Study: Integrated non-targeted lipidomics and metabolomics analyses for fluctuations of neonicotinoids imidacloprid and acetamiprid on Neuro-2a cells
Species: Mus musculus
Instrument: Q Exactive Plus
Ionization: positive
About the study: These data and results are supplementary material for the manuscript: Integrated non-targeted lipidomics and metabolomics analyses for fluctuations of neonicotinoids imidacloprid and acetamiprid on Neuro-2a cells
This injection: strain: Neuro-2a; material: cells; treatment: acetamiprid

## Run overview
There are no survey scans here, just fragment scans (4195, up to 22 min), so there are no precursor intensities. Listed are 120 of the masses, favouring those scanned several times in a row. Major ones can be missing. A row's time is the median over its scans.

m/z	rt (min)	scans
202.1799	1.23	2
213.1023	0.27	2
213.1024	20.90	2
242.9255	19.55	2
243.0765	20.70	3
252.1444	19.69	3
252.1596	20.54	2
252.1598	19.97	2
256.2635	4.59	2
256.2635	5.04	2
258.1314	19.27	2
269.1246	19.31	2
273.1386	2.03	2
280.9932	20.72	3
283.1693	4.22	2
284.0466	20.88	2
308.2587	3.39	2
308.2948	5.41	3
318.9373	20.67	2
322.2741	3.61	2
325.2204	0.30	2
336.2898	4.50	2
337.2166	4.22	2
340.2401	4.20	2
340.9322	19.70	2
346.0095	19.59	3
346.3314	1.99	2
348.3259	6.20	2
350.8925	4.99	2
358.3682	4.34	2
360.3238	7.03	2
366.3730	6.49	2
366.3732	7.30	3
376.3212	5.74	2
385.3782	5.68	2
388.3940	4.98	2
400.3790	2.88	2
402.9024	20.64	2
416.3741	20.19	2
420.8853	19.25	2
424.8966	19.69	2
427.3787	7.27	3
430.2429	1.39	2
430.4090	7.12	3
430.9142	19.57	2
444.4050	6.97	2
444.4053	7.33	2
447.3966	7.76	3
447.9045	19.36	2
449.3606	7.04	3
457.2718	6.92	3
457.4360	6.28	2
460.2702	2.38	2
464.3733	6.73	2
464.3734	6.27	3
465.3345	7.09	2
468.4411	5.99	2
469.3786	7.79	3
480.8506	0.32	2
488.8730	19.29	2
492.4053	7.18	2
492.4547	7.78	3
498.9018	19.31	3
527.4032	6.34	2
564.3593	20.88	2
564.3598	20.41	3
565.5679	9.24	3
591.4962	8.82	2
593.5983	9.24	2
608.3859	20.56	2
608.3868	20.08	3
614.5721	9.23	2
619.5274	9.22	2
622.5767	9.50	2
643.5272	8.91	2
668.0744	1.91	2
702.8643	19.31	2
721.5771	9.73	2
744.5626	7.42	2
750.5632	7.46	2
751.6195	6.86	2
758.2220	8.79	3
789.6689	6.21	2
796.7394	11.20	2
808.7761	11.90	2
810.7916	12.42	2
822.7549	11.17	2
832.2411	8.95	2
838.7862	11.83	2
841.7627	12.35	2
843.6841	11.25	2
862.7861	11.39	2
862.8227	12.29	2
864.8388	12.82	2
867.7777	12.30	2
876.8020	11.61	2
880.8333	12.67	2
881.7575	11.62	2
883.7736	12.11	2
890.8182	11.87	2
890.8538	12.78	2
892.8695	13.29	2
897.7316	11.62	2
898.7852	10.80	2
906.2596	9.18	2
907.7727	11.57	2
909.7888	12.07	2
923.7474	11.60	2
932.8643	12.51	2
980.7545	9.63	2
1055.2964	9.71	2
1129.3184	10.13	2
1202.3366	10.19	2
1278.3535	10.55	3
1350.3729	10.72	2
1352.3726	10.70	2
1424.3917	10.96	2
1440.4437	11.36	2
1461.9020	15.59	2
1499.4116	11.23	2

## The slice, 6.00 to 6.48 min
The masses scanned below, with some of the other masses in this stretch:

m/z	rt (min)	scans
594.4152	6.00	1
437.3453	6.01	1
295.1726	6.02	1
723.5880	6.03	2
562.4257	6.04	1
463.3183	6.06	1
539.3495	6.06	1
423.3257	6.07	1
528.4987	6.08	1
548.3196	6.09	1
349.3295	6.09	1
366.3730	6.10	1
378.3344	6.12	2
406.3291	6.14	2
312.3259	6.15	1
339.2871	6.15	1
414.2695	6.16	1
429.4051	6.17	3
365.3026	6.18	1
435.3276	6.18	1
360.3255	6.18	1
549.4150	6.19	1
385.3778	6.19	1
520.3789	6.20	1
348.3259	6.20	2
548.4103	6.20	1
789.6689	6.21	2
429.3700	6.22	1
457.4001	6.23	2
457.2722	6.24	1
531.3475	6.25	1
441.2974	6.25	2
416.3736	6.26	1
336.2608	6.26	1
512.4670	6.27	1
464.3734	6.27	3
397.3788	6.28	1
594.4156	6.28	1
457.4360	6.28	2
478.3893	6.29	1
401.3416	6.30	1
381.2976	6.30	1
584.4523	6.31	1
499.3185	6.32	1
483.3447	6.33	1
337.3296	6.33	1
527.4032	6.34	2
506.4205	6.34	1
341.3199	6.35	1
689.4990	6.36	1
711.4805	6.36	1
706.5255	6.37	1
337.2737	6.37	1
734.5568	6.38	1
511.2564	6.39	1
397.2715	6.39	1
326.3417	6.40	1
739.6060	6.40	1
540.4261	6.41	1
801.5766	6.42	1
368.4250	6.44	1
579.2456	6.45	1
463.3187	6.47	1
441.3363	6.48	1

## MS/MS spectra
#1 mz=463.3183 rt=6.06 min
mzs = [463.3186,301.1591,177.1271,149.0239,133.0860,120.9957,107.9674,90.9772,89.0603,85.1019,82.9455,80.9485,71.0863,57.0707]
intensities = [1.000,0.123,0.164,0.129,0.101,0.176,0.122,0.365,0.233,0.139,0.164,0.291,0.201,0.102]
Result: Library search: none. Formula: undetermined. Fragments with one fitting formula: 133.0860 C6H13O3+, 89.0603 C4H9O2+, 85.1019 C6H13+.

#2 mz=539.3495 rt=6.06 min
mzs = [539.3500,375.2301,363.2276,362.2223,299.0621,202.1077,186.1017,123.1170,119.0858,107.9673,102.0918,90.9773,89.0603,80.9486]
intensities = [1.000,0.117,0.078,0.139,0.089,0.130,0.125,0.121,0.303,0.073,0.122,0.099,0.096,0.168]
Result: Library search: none. Formula: undetermined. Fragments with one fitting formula: 119.0858 C9H11+, 102.0918 C5H12NO+, 89.0603 C4H9O2+.

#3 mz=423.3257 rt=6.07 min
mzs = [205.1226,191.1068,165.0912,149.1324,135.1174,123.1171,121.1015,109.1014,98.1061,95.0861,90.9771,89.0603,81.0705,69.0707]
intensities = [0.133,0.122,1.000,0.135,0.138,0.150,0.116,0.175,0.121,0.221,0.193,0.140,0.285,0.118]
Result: The ion is C29H43O2+. Estimated probability 1.00. Class: Prenol lipids.
Peak formulas, by exact mass: 69.0707 C5H9+; 81.0705 C6H9+; 95.0861 C7H11+; 109.1014 C8H13+; 121.1015 C9H13+; 135.1174 C10H15+; 149.1324 C11H17+; 165.0912 C10H13O2+; 191.1068 C12H15O2+; 205.1226 C13H17O2+

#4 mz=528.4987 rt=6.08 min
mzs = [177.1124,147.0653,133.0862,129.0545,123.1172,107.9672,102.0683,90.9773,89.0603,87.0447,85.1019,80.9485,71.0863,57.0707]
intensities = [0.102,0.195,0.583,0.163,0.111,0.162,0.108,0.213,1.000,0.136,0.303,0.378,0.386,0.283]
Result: The ion is C32H66NO4+. Another ion of the same compound would help confirm this. Estimated probability 0.94.
Peak formulas, by exact mass: 57.0707 C4H9+; 71.0863 C5H11+; 85.1019 C6H13+; 87.0447 C4H7O2+; 129.0545 C6H9O3+; 147.0653 C6H11O4+

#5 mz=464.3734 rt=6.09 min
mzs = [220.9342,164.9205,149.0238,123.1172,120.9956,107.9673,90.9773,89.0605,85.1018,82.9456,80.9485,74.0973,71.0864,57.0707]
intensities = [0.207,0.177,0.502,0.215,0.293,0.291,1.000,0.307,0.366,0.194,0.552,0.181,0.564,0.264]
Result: Tentative composition C28H50NO4+. Estimated probability 0.56.
Peak formulas, by exact mass: 57.0707 C4H9+; 71.0864 C5H11+; 85.1018 C6H13+; 149.0238 C8H5O3+

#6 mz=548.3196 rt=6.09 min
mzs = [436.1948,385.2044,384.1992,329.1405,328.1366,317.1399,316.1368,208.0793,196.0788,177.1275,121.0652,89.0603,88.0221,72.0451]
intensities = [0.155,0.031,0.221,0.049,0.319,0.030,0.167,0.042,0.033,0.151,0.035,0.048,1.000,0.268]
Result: Tentative composition C34H46NO3S+. Estimated probability 0.57.
Peak formulas, by exact mass: 72.0451 C3H6NO+; 88.0221 C3H6NS+; 177.1275 C12H17O+; 208.0793 C11H14NOS+; 316.1368 C18H22NO2S+; 328.1366 C19H22NO2S+; 384.1992 C23H30NO2S+; 436.1948 C26H30NO3S+

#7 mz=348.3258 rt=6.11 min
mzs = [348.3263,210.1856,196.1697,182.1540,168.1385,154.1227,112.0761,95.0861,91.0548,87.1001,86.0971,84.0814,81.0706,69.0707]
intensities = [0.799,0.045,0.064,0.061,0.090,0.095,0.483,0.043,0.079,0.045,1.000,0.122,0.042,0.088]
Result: The ion is C23H42NO+. Estimated probability 1.00. Class: Piperidines.
Peak formulas, by exact mass: 69.0707 C5H9+; 81.0706 C6H9+; 84.0814 C5H10N+; 86.0971 C5H12N+; 91.0548 C7H7+; 95.0861 C7H11+; 112.0761 C6H10NO+; 154.1227 C9H16NO+; 168.1385 C10H18NO+; 182.1540 C11H20NO+; 196.1697 C12H22NO+; 210.1856 C13H24NO+; 348.3263 C23H42NO+ precursor

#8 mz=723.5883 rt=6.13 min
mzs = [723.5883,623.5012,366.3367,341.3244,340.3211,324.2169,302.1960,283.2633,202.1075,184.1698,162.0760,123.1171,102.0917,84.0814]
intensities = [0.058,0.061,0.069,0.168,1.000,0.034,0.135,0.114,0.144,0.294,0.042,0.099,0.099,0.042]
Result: Tentative composition C42H79N2O7+. Estimated probability 0.62.
Peak formulas, by exact mass: 84.0814 C5H10N+; 102.0917 C5H12NO+; 162.0760 C6H12NO4+; 184.1698 C11H22NO+; 202.1075 C9H16NO4+; 283.2633 C18H35O2+; 340.3211 C21H42NO2+; 366.3367 C23H44NO2+; 623.5012 C36H67N2O6+; 723.5883 C42H79N2O7+ precursor

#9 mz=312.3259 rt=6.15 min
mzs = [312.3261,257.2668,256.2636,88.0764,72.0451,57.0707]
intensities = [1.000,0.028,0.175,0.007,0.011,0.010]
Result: Tentatively N-ethyloctadecanamide, CCCCCCCCCCCCCCCCCC(=O)NCC or a related isomer (C20H41NO, [M+H]+). Estimated probability 0.52. Class: Fatty Acyls.
Peak formulas, by exact mass: 57.0707 C4H9+; 72.0451 C3H6NO+; 256.2636 C16H34NO+ loss of C4H8; 312.3261 C20H42NO+ precursor

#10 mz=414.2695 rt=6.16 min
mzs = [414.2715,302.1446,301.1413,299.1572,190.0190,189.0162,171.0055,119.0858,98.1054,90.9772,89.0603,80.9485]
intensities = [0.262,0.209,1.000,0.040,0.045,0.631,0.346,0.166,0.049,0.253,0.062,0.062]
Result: Tentative composition C18H40NO9+. This spectrum alone may not be enough to confirm it. Much of the strong signal is not assigned to this ion.

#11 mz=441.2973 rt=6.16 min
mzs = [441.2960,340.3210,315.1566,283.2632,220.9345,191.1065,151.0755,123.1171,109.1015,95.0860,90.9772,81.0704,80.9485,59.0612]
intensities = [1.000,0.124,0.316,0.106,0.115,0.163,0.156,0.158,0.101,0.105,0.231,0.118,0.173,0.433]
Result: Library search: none. Formula: undetermined. Fragments with one fitting formula: 109.1015 C8H13+, 95.0860 C7H11+, 81.0704 C6H9+.

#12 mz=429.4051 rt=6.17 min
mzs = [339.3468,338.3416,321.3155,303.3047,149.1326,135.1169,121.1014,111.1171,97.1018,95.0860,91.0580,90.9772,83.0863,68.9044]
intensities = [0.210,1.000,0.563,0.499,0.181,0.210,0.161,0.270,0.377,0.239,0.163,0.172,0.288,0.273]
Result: Tentative composition C25H53N2O3+. A better scan would help confirm this. Estimated probability 0.76.
Peak formulas, by exact mass: 83.0863 C6H11+; 95.0860 C7H11+; 97.1018 C7H13+; 111.1171 C8H15+; 121.1014 C9H13+; 135.1169 C10H15+; 149.1326 C11H17+; 303.3047 C22H39+; 321.3155 C22H41O+; 338.3416 C22H44NO+ loss of C3H9NO2

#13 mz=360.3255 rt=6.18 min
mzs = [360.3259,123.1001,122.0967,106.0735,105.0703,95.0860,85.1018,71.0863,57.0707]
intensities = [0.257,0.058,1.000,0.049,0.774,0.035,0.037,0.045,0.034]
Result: Ion C24H42NO+, likely [M+H]+ of C24H41NO; structure open. Estimated probability 0.98. Class: Fatty Acyls.
Peak formulas, by exact mass: 71.0863 C5H11+; 105.0703 C8H9+; 122.0967 C8H12N+; 360.3259 C24H42NO+ precursor

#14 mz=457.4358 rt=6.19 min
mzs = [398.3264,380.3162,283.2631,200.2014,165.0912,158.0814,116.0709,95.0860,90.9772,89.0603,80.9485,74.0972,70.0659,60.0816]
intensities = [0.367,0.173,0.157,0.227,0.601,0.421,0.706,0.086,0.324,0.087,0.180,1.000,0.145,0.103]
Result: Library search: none. Candidate ion formulas, none certain: C27H57N2O3+, score 0.47. Fragments with one fitting formula: 158.0814 C7H12NO3+, 116.0709 C5H10NO2+, 95.0860 C7H11+, 89.0603 C4H9O2+, 74.0972 C4H12N+.

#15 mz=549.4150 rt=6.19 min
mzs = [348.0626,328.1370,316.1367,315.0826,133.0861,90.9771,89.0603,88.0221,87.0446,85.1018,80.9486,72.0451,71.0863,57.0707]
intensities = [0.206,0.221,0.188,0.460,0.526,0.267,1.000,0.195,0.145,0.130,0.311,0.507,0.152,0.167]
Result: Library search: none. Formula: undetermined. Fragments with one fitting formula: 133.0861 C6H13O3+, 89.0603 C4H9O2+, 87.0446 C4H7O2+, 85.1018 C6H13+, 72.0451 C3H6NO+, 71.0863 C5H11+.

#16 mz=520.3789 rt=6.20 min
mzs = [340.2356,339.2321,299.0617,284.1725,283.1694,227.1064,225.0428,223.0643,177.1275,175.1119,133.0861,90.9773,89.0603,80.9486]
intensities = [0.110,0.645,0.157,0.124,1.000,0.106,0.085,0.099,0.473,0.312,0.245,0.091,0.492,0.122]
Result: Ion C34H50NO3+, likely [M+NH4]+ of C34H46O3; structure open. Estimated probability 0.96. Class: Benzene and substituted derivatives.
Peak formulas, by exact mass: 175.1119 C12H15O+; 177.1275 C12H17O+; 227.1064 C15H15O2+; 283.1694 C19H23O2+; 339.2321 C23H31O2+

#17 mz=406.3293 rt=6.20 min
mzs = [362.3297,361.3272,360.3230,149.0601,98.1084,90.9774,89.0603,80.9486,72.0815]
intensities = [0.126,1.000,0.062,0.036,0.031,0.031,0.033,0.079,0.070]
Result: Tentative composition C23H45NNaO3+. A better scan would help confirm this. Much of the strong signal is not assigned to this ion.

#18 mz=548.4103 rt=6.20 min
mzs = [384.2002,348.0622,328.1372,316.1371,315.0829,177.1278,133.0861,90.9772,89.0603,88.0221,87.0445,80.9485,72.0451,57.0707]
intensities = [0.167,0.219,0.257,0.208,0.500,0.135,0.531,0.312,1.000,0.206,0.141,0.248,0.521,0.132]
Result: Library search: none. Formula: undetermined. Fragments with one fitting formula: 133.0861 C6H13O3+, 89.0603 C4H9O2+, 87.0445 C4H7O2+, 72.0451 C3H6NO+.

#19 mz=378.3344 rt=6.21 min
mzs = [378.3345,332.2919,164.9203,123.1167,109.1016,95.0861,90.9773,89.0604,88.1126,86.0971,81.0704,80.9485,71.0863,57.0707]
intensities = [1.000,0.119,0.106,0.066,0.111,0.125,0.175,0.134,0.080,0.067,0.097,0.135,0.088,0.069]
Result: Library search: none. Formula: undetermined. Fragments with one fitting formula: 109.1016 C8H13+, 95.0861 C7H11+, 89.0604 C4H9O2+, 88.1126 C5H14N+, 86.0971 C5H12N+, 81.0704 C6H9+, 71.0863 C5H11+.

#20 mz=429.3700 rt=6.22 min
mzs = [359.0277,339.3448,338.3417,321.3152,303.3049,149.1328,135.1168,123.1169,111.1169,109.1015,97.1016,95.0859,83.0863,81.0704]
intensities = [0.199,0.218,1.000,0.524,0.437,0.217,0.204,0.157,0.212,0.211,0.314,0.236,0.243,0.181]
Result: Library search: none. Candidate ion formulas, none certain: C24H49N2O4+, score 0.16. Fragments with one fitting formula: 149.1328 C11H17+, 135.1168 C10H15+, 111.1169 C8H15+, 109.1015 C8H13+, 97.1016 C7H13+, 95.0859 C7H11+, 83.0863 C6H11+, 81.0704 C6H9+.

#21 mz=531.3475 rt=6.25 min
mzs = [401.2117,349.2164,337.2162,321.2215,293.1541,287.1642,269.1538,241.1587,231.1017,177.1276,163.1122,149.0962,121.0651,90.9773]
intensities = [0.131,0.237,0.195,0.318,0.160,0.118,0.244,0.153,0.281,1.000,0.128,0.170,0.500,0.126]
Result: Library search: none. Candidate ion formulas, none certain: C35H47O4+, score 0.41. Fragments with one fitting formula: 163.1122 C11H15O+, 149.0962 C10H13O+, 121.0651 C8H9O+.

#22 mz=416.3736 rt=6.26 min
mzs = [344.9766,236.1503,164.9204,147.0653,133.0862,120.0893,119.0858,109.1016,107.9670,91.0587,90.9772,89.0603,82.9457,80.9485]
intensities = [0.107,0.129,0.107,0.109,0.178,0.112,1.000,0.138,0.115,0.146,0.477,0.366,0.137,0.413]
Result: Tentative composition C24H50NO4+. Estimated probability 0.71.
Peak formulas, by exact mass: 109.1016 C8H13+; 119.0858 C9H11+; 147.0653 C6H11O4+

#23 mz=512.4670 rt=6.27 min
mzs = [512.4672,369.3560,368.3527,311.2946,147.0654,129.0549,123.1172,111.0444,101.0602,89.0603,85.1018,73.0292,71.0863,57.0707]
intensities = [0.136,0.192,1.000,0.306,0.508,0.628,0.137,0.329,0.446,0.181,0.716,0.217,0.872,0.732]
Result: Tentative composition C31H62NO4+. A better scan would help confirm this. Estimated probability 0.85.
Peak formulas, by exact mass: 57.0707 C4H9+; 71.0863 C5H11+; 73.0292 C3H5O2+; 85.1018 C6H13+; 101.0602 C5H9O2+; 111.0444 C6H7O2+; 129.0549 C6H9O3+; 147.0654 C6H11O4+; 311.2946 C20H39O2+; 368.3527 C23H46NO2+; 512.4672 C31H62NO4+ precursor

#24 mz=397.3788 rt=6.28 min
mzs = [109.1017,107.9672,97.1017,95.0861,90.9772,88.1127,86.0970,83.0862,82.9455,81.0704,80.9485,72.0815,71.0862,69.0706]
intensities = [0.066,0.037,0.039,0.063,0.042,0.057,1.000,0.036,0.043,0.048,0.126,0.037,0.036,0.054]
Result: Ion C24H49N2O2+, likely [M+H]+ of C24H48N2O2; structure open. Estimated probability 0.83.
Peak formulas, by exact mass: 69.0706 C5H9+; 81.0704 C6H9+; 86.0970 C5H12N+; 88.1127 C5H14N+; 95.0861 C7H11+; 109.1017 C8H13+

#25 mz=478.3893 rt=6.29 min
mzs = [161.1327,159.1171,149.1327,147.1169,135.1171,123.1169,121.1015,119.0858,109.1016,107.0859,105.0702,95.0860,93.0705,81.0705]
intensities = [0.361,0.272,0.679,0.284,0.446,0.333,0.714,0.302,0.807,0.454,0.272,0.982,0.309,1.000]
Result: Ion C29H52NO4+, likely [M+NH4]+ of C29H48O4; structure open. Estimated probability 0.98.
Peak formulas, by exact mass: 81.0705 C6H9+; 93.0705 C7H9+; 95.0860 C7H11+; 105.0702 C8H9+; 107.0859 C8H11+; 109.1016 C8H13+; 119.0858 C9H11+; 121.1015 C9H13+; 135.1171 C10H15+; 147.1169 C11H15+; 149.1327 C11H17+; 159.1171 C12H15+; 161.1327 C12H17+

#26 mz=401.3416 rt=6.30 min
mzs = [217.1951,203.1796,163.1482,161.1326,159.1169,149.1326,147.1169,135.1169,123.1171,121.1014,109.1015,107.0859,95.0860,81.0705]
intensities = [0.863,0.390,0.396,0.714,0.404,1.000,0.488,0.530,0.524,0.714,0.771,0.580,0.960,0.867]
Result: The ion is C27H45O2+. Estimated probability 1.00. Class: Steroids and steroid derivatives.
Peak formulas, by exact mass: 81.0705 C6H9+; 95.0860 C7H11+; 107.0859 C8H11+; 109.1015 C8H13+; 121.1014 C9H13+; 135.1169 C10H15+; 147.1169 C11H15+; 149.1326 C11H17+; 159.1169 C12H15+; 161.1326 C12H17+; 163.1482 C12H19+; 203.1796 C15H23+; 217.1951 C16H25+

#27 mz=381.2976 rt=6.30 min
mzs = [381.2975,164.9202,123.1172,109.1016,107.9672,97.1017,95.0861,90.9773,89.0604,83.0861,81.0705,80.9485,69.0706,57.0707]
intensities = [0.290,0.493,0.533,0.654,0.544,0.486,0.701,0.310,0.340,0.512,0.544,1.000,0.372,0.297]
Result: Tentative composition C21H42NaO4+. Estimated probability 0.87.
Peak formulas, by exact mass: 57.0707 C4H9+; 69.0706 C5H9+; 81.0705 C6H9+; 83.0861 C6H11+; 95.0861 C7H11+; 97.1017 C7H13+; 109.1016 C8H13+; 381.2975 C21H42NaO4+ precursor

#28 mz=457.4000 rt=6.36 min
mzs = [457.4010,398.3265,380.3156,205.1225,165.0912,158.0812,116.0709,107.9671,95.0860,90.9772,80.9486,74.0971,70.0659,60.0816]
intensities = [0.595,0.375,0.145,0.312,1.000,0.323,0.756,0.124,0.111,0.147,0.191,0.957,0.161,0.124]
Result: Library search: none. Candidate ion formulas, none certain: C26H53N2O4+, score 0.60. The first would be C26H52N2O4 as [M+H]+. Under C26H53N2O4+: assigned ions: 398.3265 C23H44NO4+, 205.1225 C13H17O2+, 165.0912 C10H13O2+, 158.0812 C7H12NO3+, 116.0709 C5H10NO2+, 95.0860 C7H11+, 74.0971 C4H12N+, 70.0659 C4H8N+, 60.0816 C3H10N+.

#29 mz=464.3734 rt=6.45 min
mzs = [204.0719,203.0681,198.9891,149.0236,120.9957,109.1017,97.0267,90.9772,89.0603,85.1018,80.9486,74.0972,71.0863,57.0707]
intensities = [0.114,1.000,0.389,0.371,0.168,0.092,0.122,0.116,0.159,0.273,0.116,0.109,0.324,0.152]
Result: Tentative composition C28H50NO4+. Much of the strong signal is not assigned to this ion.

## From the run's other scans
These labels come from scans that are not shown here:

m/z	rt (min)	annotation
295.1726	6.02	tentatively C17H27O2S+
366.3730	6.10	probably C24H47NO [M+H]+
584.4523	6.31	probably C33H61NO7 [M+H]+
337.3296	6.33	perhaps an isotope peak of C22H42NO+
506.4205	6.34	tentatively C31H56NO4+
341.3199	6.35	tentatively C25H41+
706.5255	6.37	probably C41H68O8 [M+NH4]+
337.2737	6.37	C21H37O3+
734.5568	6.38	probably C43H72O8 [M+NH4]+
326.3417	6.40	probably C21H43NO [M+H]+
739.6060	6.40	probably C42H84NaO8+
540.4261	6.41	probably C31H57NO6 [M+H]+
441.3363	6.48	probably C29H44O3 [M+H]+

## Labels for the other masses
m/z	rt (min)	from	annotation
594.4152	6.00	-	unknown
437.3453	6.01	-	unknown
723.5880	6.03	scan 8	tentatively C42H79N2O7+
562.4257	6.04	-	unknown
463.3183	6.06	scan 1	unknown
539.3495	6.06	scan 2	unknown
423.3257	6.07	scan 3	C29H43O2+
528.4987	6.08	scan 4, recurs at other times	probably C32H66NO4+ (perhaps background, or a peak's tail)
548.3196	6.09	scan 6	tentatively C34H46NO3S+
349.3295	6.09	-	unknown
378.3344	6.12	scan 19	unknown
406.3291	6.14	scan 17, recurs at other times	tentatively C23H45NNaO3+ (the spectrum may be mixed) (perhaps background, or a peak's tail)
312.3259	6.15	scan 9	tentatively N-ethyloctadecanamide or an isomer, C20H41NO [M+H]+, usually a lab contaminant
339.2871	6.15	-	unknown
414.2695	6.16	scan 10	tentatively C18H40NO9+ (the spectrum may be mixed)
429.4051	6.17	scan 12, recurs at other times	tentatively C25H53N2O3+ (perhaps background, or a peak's tail)
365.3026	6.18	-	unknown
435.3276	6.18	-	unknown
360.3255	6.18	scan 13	probably C24H41NO [M+H]+
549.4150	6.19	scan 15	unknown
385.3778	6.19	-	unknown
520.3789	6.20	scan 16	probably C34H46O3 [M+NH4]+
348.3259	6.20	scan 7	C23H42NO+
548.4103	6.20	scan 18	unknown
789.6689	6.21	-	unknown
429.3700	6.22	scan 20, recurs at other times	unknown (perhaps background, or a peak's tail)
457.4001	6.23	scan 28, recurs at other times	unknown (perhaps background, or a peak's tail)
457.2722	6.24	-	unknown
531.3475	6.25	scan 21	unknown
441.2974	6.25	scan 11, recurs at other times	unknown (perhaps background, or a peak's tail)
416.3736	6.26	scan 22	tentatively C24H50NO4+
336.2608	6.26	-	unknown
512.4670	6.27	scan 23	tentatively C31H62NO4+
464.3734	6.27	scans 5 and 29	tentatively C28H50NO4+
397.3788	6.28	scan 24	probably C24H48N2O2 [M+H]+
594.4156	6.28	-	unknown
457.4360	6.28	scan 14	unknown
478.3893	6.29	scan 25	probably C29H48O4 [M+NH4]+
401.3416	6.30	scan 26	C27H45O2+
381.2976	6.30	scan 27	tentatively C21H42NaO4+
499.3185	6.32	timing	probably [M+K]+ of the molecule that gives 478.3893 (C29H48O4)
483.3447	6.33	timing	probably [M+Na]+ of the molecule that gives 478.3893 (C29H48O4)
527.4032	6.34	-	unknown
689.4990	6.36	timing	probably [M+H]+ of the molecule that gives 706.5255 (C41H68O8)
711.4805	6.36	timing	probably [M+Na]+ of the molecule that gives 706.5255 (C41H68O8)
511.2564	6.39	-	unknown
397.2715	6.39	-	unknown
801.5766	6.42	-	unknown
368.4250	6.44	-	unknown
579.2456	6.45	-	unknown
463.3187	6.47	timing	probably [M+Na]+ of the molecule that gives 441.3363 (C29H44O3)

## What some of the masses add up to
- At 6.29 min, 3 masses probably come from one molecule, C29H48O4: 478.3893 [M+NH4]+, 483.3447 [M+Na]+ and 499.3185 [M+K]+.
- At 6.37 min, 3 masses probably come from one molecule, C41H68O8: 706.5255 [M+NH4]+, 689.4990 [M+H]+ and 711.4805 [M+Na]+.
- At 6.48 min, 2 masses probably come from one molecule, C29H44O3: 441.3363 [M+H]+ and 463.3187 [M+Na]+.